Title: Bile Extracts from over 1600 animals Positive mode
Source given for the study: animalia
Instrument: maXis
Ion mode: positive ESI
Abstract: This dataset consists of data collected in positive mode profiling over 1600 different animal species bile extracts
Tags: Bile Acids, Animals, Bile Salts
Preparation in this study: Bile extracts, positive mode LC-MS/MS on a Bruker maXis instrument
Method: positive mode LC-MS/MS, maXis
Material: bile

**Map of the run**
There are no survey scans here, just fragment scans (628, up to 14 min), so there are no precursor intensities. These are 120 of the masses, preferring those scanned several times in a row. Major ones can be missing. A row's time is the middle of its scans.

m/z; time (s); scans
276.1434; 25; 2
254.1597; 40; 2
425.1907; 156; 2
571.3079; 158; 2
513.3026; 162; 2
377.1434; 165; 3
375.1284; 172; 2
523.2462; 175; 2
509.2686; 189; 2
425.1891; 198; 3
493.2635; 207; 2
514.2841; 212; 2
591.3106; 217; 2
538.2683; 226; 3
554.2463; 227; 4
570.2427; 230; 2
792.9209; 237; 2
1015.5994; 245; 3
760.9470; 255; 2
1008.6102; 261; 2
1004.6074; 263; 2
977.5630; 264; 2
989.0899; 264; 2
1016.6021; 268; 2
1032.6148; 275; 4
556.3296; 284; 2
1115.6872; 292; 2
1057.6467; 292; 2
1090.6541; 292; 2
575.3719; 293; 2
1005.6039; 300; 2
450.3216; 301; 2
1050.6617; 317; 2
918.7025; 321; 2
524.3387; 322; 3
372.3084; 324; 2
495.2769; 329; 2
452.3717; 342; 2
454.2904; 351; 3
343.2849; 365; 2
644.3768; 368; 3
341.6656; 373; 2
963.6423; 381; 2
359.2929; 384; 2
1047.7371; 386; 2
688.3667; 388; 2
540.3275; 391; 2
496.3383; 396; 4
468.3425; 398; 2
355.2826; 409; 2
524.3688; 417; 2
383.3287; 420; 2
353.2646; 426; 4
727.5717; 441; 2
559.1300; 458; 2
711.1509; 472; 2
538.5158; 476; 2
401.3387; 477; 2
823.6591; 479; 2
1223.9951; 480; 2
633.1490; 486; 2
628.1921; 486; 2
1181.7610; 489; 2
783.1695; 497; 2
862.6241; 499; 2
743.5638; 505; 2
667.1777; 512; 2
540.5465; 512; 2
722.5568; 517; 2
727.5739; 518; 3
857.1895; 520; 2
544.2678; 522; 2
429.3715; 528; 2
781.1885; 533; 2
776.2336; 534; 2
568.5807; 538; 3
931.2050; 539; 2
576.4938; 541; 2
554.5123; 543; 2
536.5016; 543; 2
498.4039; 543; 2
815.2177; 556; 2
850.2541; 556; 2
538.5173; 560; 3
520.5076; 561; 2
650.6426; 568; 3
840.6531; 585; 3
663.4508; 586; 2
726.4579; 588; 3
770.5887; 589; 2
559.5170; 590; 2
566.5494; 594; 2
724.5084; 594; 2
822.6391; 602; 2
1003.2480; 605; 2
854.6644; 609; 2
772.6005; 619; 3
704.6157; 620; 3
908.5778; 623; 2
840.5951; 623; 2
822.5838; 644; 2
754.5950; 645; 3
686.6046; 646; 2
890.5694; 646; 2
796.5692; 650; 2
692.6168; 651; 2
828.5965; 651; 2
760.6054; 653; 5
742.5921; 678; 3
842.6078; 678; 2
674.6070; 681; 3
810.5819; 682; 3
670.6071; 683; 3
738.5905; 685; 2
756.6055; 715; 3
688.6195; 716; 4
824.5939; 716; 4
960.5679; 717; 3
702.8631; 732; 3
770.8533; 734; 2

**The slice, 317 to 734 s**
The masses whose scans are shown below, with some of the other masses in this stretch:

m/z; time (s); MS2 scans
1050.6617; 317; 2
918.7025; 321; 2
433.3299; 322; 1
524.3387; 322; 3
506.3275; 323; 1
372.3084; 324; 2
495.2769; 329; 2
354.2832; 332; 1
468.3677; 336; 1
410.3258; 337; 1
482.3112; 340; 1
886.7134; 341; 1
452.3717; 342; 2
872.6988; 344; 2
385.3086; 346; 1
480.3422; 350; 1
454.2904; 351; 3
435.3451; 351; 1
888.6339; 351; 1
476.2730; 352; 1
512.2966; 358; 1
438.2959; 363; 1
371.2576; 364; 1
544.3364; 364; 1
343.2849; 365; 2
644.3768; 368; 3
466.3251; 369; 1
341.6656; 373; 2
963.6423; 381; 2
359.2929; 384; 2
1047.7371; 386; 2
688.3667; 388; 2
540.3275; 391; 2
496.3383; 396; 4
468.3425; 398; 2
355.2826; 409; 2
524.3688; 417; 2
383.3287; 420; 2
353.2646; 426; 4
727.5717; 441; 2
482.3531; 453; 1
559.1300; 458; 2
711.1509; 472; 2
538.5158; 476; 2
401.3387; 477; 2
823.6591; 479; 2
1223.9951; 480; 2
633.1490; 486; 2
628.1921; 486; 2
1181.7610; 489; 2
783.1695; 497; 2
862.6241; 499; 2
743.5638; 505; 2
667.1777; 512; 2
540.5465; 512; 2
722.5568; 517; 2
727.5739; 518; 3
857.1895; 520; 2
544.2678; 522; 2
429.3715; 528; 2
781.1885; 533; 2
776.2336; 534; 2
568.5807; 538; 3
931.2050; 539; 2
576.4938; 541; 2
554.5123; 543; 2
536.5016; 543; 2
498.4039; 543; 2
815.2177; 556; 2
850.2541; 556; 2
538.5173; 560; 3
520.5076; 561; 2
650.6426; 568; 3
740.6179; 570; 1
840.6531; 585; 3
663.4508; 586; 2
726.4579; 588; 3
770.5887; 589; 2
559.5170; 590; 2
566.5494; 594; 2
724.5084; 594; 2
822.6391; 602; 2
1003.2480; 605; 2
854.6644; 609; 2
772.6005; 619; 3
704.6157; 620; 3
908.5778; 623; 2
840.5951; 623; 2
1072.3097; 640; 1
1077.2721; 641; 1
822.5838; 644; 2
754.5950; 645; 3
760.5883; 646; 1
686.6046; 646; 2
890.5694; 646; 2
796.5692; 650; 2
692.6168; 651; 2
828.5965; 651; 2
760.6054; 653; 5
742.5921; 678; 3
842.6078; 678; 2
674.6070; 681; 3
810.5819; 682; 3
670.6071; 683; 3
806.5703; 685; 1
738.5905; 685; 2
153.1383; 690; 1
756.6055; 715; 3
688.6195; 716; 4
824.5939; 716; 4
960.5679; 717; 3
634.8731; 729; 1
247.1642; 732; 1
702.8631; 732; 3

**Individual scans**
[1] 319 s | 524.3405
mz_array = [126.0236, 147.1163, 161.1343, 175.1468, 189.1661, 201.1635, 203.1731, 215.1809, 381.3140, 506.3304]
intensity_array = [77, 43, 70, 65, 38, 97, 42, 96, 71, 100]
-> [M+H-H2O]+ of C29H51NO6S; a weak lead is 3alpha,7alpha-dihydroxy-5beta-cholestan-26-oyl taurine, CC(CCCC(C)C1CCC2C3C(O)CC4CC(O)CCC4(C)C3CCC12C)C(=O)NCCS(=O)(=O)O or something close to it. Estimated probability 0.51. Likely class: Steroids and steroid derivatives.
Ranked candidates for C29H51NO6S [M+H-H2O]+:
3alpha,7alpha-dihydroxy-5beta-cholestan-26-oyl taurine, CC(CCCC(C)C1CCC2C3C(O)CC4CC(O)CCC4(C)C3CCC12C)C(=O)NCCS(=O)(=O)O (41%)
other (59%)
Annotated peaks:
147.1163: C11H15+
189.1661: C11H25S+
201.1635: C15H21+
215.1809: C16H23+
381.3140: C27H41O+
506.3304: C29H48NO4S+ (loss of H2O)

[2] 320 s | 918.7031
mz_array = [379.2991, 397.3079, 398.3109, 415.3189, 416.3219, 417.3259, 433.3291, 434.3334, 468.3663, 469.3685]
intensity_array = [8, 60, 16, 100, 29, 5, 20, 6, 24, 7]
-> Tentative composition C54H96NO10+. Another ion of the same compound would help confirm this. Estimated probability 0.81.
Annotated peaks:
379.2991: C27H39O+
397.3079: C27H41O2+
415.3189: C27H43O3+
433.3291: C27H45O4+

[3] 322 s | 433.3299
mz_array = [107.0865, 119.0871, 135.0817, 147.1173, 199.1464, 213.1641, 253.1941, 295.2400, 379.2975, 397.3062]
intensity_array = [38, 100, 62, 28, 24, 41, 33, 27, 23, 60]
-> Composition C27H45O4+; not identified further.

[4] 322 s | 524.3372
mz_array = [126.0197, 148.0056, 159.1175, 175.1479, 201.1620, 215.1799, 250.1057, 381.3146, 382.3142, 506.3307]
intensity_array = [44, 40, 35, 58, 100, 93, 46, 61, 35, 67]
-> Composition C29H50NO5S+; not identified further. Estimated probability 1.00. Likely class: Steroids and steroid derivatives.
Annotated peaks:
126.0197: C5H4NO3+
148.0056: C4H6NO3S+
159.1175: C12H15+
175.1479: C13H19+
215.1799: C16H23+
381.3146: C27H41O+
382.3142: C23H44NOS+
506.3307: C29H48NO4S+ (loss of H2O)

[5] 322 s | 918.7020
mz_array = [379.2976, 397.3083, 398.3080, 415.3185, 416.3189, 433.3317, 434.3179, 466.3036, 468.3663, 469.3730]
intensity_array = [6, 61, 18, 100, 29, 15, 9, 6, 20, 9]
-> Tentative composition C54H96NO10+. Another ion of the same compound would help confirm this. Estimated probability 0.84.
Annotated peaks:
379.2976: C27H39O+
397.3083: C27H41O2+
398.3080: C26H40NO2+
415.3185: C27H43O3+
433.3317: C27H45O4+
466.3036: C22H44NO9+

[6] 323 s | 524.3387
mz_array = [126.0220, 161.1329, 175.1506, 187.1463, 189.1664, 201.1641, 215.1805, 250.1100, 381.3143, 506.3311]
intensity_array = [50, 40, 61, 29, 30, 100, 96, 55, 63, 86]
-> [M+H-H2O]+ of C29H51NO6S; a weak lead is 3alpha,7alpha-dihydroxy-5beta-cholestan-26-oyl taurine, CC(CCCC(C)C1CCC2C3C(O)CC4CC(O)CCC4(C)C3CCC12C)C(=O)NCCS(=O)(=O)O or something close to it. Estimated probability 0.51.
Ranked candidates for C29H51NO6S [M+H-H2O]+:
3alpha,7alpha-dihydroxy-5beta-cholestan-26-oyl taurine, CC(CCCC(C)C1CCC2C3C(O)CC4CC(O)CCC4(C)C3CCC12C)C(=O)NCCS(=O)(=O)O (41%)
other (59%)
Annotated peaks:
126.0220: C2H8NO3S+
161.1329: C12H17+
175.1506: C10H23S+
189.1664: C11H25S+
201.1641: C15H21+
215.1805: C16H23+
250.1100: C10H20NO4S+
381.3143: C27H41O+
506.3311: C29H48NO4S+ (loss of H2O)

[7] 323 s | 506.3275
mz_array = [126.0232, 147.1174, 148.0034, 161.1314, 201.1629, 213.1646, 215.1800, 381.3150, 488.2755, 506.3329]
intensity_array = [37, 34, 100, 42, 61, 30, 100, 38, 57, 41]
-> Elutes with scan 1, and together they fit one molecule, C29H51NO6S, as [M+H-H2O]+ there and [M+H-2H2O]+ here. The ion is then C29H48NO4S+.
Annotated peaks:
126.0232: C2H8NO3S+
147.1174: C11H15+
201.1629: C15H21+
213.1646: C16H21+
215.1800: C16H23+
381.3150: C27H41O+
506.3329: C29H48NO4S+ precursor

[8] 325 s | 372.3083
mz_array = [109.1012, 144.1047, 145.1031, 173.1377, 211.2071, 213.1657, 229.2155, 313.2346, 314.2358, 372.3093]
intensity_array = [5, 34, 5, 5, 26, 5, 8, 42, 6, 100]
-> Composition C21H42NO4+; not identified further. This scan alone may not settle the call.

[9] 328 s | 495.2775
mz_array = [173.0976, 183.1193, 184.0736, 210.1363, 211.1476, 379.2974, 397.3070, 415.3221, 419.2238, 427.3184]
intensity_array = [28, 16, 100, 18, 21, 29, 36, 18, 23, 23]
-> Neutral losses: SO3 to 415.3221.

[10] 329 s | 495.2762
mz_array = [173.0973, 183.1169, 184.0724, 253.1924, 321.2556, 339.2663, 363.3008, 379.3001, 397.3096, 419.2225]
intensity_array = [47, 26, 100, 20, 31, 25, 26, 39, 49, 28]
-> Not annotated.

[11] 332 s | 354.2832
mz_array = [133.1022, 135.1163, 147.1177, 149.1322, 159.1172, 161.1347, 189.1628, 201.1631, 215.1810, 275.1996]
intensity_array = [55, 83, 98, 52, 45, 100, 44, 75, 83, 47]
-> Tentative composition C17H40NO6+. This scan alone may not settle the call. Some main peaks are unassigned, so the spectrum may be mixed.

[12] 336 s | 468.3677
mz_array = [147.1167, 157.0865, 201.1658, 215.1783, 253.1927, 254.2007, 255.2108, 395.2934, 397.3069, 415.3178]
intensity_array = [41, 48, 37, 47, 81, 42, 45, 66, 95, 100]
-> Composition C27H50NO5+; not identified further. Another ion of the same compound would help confirm this.

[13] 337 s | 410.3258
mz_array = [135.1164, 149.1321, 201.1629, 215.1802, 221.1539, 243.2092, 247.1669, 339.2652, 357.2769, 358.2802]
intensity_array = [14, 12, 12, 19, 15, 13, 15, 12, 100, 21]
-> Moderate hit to Deoxycholic acid, CC(CCC(=O)O)C1CCC2C3CCC4CC(O)CCC4(C)C3CC(O)C12C; C24H40O4 as [M+NH4]+. The formula is firmer than the structure. Could also be ChenoDeoxyCholic acid (CC(CCC(=O)O)C1CCC2C3C(O)CC4CC(O)CCC4(C)C3CCC12C).
Annotated peaks:
135.1164: C10H15+
149.1321: C11H17+
201.1629: C15H21+
215.1802: C16H23+
221.1539: C14H21O2+
357.2769: C24H37O2+ (loss of 2 H2O + NH3)

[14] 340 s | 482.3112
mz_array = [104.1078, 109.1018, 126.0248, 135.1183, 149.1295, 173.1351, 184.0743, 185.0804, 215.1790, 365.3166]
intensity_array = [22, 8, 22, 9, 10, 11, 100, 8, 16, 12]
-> By mass alone: 135.1183 C10H15+, 109.1018 C8H13+, 104.1078 C5H14NO+.

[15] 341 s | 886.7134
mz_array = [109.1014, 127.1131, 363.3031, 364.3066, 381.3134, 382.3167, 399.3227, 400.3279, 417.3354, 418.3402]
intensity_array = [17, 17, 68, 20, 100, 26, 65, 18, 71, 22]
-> Likely formula C27H46O4 ([2M+NH4]+, ion C54H96NO8+). Another ion of the same compound would help confirm this. Estimated probability 0.75.
Annotated peaks:
109.1014: C8H13+
127.1131: C8H15O+
363.3031: C27H39+
381.3134: C27H41O+
417.3354: C27H45O3+

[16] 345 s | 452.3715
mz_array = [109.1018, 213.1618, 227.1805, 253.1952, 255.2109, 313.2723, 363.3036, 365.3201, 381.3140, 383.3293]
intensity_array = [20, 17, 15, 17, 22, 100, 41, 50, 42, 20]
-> Appears at about the same time as scan 15, and together they fit one molecule, C27H46O4, as [2M+NH4]+ there and [M+NH4]+ here. That would make the ion C27H50NO4+.
Annotated peaks:
109.1018: C8H13+
227.1805: C17H23+
313.2723: C19H37O3+
363.3036: C27H39+
381.3140: C27H41O+

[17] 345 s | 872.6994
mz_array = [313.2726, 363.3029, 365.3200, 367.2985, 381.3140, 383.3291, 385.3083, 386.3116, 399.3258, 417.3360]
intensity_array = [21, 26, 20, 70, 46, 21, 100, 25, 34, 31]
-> No confident match or formula.

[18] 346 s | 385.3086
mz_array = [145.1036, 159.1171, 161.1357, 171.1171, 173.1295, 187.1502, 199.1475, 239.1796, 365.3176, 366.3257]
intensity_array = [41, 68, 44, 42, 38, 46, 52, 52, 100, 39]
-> Composition C26H41O2+; not identified further. This scan alone may not settle the call.

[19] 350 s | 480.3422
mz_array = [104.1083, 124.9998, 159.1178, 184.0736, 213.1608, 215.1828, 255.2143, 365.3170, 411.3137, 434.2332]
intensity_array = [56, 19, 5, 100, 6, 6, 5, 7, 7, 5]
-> Likely formula C24H50NO6P ([M+H]+, ion C24H51NO6P+). Estimated probability 0.92.
Ranked candidates for C24H50NO6P [M+H]+:
CCCCCCCCCCCCCCCC(=O)OCCCOP(=O)([O-])OCC[N+](C)(C)C (16%)
CCCCCCCCCCCCCCCC1OCC(COP(=O)([O-])OCC[N+](C)(C)C)O1 (5%)
other (79%)
Annotated peaks:
104.1083: C5H14NO+
124.9998: C2H6O4P+
159.1178: C12H15+
184.0736: C5H15NO4P+
365.3170: C20H46O3P+

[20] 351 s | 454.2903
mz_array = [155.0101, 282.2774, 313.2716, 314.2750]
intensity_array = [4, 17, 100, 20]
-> [M+H]+ of LPE 16:0, C21H44NO7P (rule-based lipid annotation). Branching and the place of the chain on the backbone are not determined.
Annotated peaks:
155.0101: C3H8O5P+
282.2774: C18H36NO+

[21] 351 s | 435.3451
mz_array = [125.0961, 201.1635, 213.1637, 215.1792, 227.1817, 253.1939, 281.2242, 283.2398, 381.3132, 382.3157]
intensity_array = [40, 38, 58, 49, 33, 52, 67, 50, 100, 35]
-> Likely formula C27H46O4 ([M+H]+, ion C27H47O4+).

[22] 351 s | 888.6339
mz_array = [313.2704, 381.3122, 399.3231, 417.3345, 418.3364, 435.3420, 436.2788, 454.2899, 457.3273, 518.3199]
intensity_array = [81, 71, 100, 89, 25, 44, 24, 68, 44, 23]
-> Tentative composition C54H88NaO8+. The selected precursor is its M+1 isotope peak. Estimated probability 0.76.

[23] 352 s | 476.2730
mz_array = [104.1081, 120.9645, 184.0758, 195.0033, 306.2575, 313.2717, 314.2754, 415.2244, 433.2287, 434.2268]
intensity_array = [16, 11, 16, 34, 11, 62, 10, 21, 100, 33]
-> Appears at about the same time as scan 20, and together they fit one molecule, C21H44NO7P, as [M+H]+ there and [M+Na]+ here. So this ion is probably C21H44NNaO7P+.

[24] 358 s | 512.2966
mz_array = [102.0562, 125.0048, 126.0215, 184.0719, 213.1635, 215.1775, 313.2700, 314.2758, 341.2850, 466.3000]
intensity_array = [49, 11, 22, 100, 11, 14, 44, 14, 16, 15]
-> Tentative composition C23H47NO9P+. Estimated probability 0.56.
Ranked candidates for C23H46NO9P [M+H]+:
CCCCCCCCCCCCCCCC(=O)OCC(O)COP(=O)(O)OC(C)C(N)C(=O)O (23%)
other (77%)
Annotated peaks:
102.0562: C4H8NO2+
213.1635: C16H21+

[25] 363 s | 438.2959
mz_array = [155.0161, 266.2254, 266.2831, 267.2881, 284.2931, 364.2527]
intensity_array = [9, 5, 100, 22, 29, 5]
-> Likely formula C21H44NO6P ([M+H]+, ion C21H45NO6P+). Estimated probability 0.89.
Annotated peaks:
266.2831: C18H36N+
284.2931: C18H38NO+

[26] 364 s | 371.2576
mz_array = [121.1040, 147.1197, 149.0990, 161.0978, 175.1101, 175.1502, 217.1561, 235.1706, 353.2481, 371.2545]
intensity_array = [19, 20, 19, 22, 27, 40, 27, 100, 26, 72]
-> Neutral losses: H2O to 353.2481.

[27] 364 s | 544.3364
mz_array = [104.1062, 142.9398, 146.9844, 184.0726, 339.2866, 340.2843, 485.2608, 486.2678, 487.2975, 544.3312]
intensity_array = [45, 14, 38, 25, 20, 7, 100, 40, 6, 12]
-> Composition C26H52NNaO7P+; not identified further.

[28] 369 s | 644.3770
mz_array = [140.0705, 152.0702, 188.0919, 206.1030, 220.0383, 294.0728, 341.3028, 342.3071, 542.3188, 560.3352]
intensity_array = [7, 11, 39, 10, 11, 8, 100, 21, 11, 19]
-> Likely formula C29H58NO12P ([M+H]+, ion C29H59NO12P+).

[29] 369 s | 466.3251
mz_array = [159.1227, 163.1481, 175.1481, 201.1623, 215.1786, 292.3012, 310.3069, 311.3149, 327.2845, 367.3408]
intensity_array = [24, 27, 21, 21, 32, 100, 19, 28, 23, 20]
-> Tentative composition C23H49NO6P+. This scan alone may not settle the call.

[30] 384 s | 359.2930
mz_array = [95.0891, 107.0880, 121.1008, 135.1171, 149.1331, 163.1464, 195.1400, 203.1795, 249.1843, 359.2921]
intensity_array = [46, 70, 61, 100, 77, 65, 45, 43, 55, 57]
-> [M+H-H2O]+ of C24H40O3; a weak lead is Lithocholic acid, CC(CCC(=O)O)C1CCC2C3CCC4CC(O)CCC4(C)C3CCC12C or something close to it. Estimated probability 0.54.
Ranked candidates for C24H40O3 [M+H-H2O]+:
Lithocholic acid, CC(CCC(=O)O)C1CCC2C3CCC4CC(O)CCC4(C)C3CCC12C (42%)
CC(CCC(=O)O)C1CCC2C3CCC4CCCC(O)C4(C)C3CCC12C (4%)
CC(CCC1CCC2C3CCC4CC(O)CCC4(C)C3CCC12C)C(=O)O (3%)
other (51%)
Annotated peaks:
121.1008: C9H13+
135.1171: C10H15+
149.1331: C11H17+
203.1795: C15H23+
249.1843: C16H25O2+
359.2921: C24H39O2+ precursor

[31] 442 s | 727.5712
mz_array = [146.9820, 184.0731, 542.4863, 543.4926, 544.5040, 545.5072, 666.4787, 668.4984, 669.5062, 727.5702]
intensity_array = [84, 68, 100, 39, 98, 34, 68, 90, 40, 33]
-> Likely formula C39H81N2O6P ([M+Na]+, ion C39H81N2NaO6P+). Estimated probability 0.91.
Annotated peaks:
146.9820: C2H5NaO4P+
668.4984: C36H72NNaO6P+ (loss of C3H9N)
727.5702: C39H81N2NaO6P+ precursor

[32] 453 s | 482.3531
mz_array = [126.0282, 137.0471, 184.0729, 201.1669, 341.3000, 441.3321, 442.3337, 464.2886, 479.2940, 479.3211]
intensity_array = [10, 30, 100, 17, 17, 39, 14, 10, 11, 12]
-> Unknown.

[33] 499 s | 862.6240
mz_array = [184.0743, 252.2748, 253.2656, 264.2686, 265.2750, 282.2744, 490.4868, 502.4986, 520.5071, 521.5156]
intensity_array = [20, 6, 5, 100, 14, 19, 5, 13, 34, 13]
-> Likely formula C46H87NO13 ([M+H]+, ion C46H88NO13+). Estimated probability 0.94. Likely class: Sphingolipids.
Annotated peaks:
264.2686: C18H34N+
502.4986: C34H64NO+
520.5071: C34H66NO2+

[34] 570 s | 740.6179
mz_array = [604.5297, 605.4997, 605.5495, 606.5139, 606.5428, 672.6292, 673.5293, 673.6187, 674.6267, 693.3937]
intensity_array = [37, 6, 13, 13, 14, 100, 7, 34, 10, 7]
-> Candidate ion formulas, none certain: C47H82NO5+, score 0.35.

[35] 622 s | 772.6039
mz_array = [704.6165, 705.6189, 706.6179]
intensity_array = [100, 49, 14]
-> Tentative composition C45H83NNaO7+. Another ion of the same compound would help confirm this. Estimated probability 0.65.

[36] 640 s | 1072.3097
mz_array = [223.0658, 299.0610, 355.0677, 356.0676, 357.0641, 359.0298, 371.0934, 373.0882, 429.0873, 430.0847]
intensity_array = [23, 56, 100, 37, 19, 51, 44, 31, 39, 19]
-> Likely siloxane background ion. This scan alone may not settle the call. Estimated probability 0.93.

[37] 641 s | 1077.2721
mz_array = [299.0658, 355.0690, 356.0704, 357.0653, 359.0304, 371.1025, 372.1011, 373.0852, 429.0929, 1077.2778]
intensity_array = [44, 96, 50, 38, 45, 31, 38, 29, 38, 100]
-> Likely siloxane background ion. Estimated probability 0.95.

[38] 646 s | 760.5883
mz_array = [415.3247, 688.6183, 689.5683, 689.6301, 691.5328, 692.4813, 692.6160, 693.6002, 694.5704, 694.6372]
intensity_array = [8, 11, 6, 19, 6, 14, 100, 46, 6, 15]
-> Tentative composition C42H83NO8P+. This scan alone may not settle the call. Some main peaks are unassigned, so the spectrum may be mixed.

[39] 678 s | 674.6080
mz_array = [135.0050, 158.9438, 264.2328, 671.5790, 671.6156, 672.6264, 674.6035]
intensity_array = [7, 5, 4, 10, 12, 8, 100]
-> Likely inorganic or metal-containing ion. This scan alone may not settle the call. Estimated probability 0.78.

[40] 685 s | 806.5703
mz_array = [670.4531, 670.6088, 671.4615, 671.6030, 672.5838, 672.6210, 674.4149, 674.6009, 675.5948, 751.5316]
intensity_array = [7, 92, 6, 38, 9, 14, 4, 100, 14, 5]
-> Tentatively the lipid PC 38:6 (C46H80NO8P, [M+H]+). This scan alone may not settle the call. Estimated probability 0.60.
Annotated peaks:
671.4615: C37H68O8P+
671.6030: C44H79O4+
675.5948: C43H79O5+
751.5316: C43H76O8P+ (loss of C3H5N)

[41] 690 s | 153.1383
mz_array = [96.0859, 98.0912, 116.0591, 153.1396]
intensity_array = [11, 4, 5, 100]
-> Tentative composition C9H17N2+. This scan alone may not settle the call.

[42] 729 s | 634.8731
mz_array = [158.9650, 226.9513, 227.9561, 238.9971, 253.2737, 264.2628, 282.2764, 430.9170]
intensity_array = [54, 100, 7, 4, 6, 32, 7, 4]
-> Likely salt cluster ion. Estimated probability 0.80.

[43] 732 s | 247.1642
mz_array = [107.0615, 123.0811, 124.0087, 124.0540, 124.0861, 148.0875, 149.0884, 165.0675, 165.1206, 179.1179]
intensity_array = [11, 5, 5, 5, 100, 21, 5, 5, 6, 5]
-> Tentative composition C12H19N6+. Estimated probability 0.74.
Annotated peaks:
107.0615: C6H7N2+
124.0861: C6H10N3+
148.0875: C8H10N3+ (loss of C4H9N3)

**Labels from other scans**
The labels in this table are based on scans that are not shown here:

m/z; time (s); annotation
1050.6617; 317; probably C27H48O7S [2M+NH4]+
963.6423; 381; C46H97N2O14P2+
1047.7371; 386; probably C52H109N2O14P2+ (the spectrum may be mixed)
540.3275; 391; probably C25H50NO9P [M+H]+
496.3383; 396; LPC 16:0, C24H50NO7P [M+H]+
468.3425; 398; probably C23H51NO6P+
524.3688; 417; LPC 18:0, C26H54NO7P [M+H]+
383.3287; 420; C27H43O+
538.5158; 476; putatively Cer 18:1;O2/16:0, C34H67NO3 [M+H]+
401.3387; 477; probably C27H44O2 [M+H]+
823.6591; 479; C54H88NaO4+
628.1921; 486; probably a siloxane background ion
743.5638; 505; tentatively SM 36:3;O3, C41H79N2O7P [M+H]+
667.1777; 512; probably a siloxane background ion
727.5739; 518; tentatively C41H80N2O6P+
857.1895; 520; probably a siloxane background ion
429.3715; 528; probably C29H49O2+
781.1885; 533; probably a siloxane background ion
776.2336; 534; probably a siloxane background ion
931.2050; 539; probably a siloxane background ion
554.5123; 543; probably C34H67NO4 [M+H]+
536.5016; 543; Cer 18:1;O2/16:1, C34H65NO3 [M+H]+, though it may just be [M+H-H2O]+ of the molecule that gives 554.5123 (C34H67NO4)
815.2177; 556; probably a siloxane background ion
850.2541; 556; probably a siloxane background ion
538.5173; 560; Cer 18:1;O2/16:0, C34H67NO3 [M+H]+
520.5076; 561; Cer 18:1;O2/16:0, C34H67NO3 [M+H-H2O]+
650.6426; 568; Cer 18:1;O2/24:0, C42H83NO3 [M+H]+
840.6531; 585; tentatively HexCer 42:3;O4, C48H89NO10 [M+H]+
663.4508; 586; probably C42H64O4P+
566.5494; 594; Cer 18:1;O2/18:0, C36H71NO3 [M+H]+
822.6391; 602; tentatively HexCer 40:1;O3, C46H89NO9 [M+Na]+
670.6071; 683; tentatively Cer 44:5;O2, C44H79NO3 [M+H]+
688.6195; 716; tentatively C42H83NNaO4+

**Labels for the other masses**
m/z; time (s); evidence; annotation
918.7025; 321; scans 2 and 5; tentatively C54H96NO10+
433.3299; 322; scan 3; probably C27H45O4+
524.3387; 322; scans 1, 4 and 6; tentatively 3alpha,7alpha-dihydroxy-5beta-cholestan-26-oyl taurine or an isomer, C29H51NO6S [M+H-H2O]+
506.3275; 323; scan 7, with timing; probably [M+H-2H2O]+ of the molecule that gives 524.3387 (C29H51NO6S)
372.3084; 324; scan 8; probably C21H42NO4+
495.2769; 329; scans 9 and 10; no label
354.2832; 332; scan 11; tentatively C17H40NO6+ (the spectrum may be mixed)
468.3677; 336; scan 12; probably C27H50NO5+
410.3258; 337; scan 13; tentatively Deoxycholic acid or an isomer, C24H40O4 [M+NH4]+
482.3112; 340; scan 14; no label
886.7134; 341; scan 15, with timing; probably [2M+NH4]+ of the molecule that gives 452.3717 (C27H46O4)
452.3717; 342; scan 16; probably C27H46O4 [M+NH4]+
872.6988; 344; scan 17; no label
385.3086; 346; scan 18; probably C26H41O2+
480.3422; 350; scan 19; probably C24H50NO6P [M+H]+
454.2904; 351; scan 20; LPE 16:0, C21H44NO7P [M+H]+
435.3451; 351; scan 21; probably C27H46O4 [M+H]+
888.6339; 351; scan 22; perhaps an isotope peak of C54H88NaO8+
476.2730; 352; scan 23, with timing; probably [M+Na]+ of the molecule that gives 454.2904 (LPE 16:0)
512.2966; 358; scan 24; tentatively C23H47NO9P+
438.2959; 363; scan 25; probably C21H44NO6P [M+H]+
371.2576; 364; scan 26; no label
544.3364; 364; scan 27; probably C26H52NNaO7P+
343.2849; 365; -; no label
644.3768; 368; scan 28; probably C29H58NO12P [M+H]+
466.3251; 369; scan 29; tentatively C23H49NO6P+
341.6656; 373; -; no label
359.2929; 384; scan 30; tentatively Lithocholic acid or an isomer, C24H40O3 [M+H-H2O]+
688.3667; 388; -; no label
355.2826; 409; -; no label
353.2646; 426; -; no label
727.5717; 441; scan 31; probably C39H81N2O6P [M+Na]+
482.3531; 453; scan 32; no label
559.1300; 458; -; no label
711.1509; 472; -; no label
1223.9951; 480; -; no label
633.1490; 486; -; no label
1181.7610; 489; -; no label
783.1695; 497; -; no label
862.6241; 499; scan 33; probably C46H87NO13 [M+H]+
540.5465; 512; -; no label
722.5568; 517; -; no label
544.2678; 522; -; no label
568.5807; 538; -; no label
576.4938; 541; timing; probably [M+Na]+ of the molecule that gives 554.5123 (C34H67NO4)
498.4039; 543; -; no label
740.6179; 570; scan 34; no label
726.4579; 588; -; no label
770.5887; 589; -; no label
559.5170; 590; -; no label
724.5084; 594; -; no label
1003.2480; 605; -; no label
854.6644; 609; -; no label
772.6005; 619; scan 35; tentatively C45H83NNaO7+
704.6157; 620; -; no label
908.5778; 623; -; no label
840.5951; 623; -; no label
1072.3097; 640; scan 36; probably a siloxane background ion
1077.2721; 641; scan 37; probably a siloxane background ion
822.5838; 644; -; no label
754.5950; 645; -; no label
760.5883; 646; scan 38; tentatively C42H83NO8P+ (the spectrum may be mixed)
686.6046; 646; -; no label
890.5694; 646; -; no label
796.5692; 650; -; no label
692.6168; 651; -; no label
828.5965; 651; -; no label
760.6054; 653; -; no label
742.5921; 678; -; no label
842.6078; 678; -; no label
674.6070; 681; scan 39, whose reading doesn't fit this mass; no label
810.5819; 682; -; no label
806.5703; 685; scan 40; tentatively PC 38:6, C46H80NO8P [M+H]+
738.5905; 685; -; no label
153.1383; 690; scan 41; tentatively C9H17N2+
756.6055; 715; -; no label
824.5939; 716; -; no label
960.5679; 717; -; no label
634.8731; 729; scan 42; probably a salt cluster ion
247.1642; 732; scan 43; tentatively C12H19N6+
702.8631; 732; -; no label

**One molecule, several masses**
- At 322 s, 2 masses probably come from one molecule, tentatively 3alpha,7alpha-dihydroxy-5beta-cholestan-26-oyl taurine or an isomer (C29H51NO6S): 524.3387 [M+H-H2O]+ and 506.3275 [M+H-2H2O]+.
- At 342 s, 2 masses probably come from one molecule, C27H46O4: 452.3717 [M+NH4]+ and 886.7134 [2M+NH4]+.
- At 351 s, 2 masses probably come from one molecule, LPE 16:0 (C21H44NO7P): 454.2904 [M+H]+ and 476.2730 [M+Na]+.
- At 543 s, 2 masses probably come from one molecule, C34H67NO4: 554.5123 [M+H]+ and 576.4938 [M+Na]+.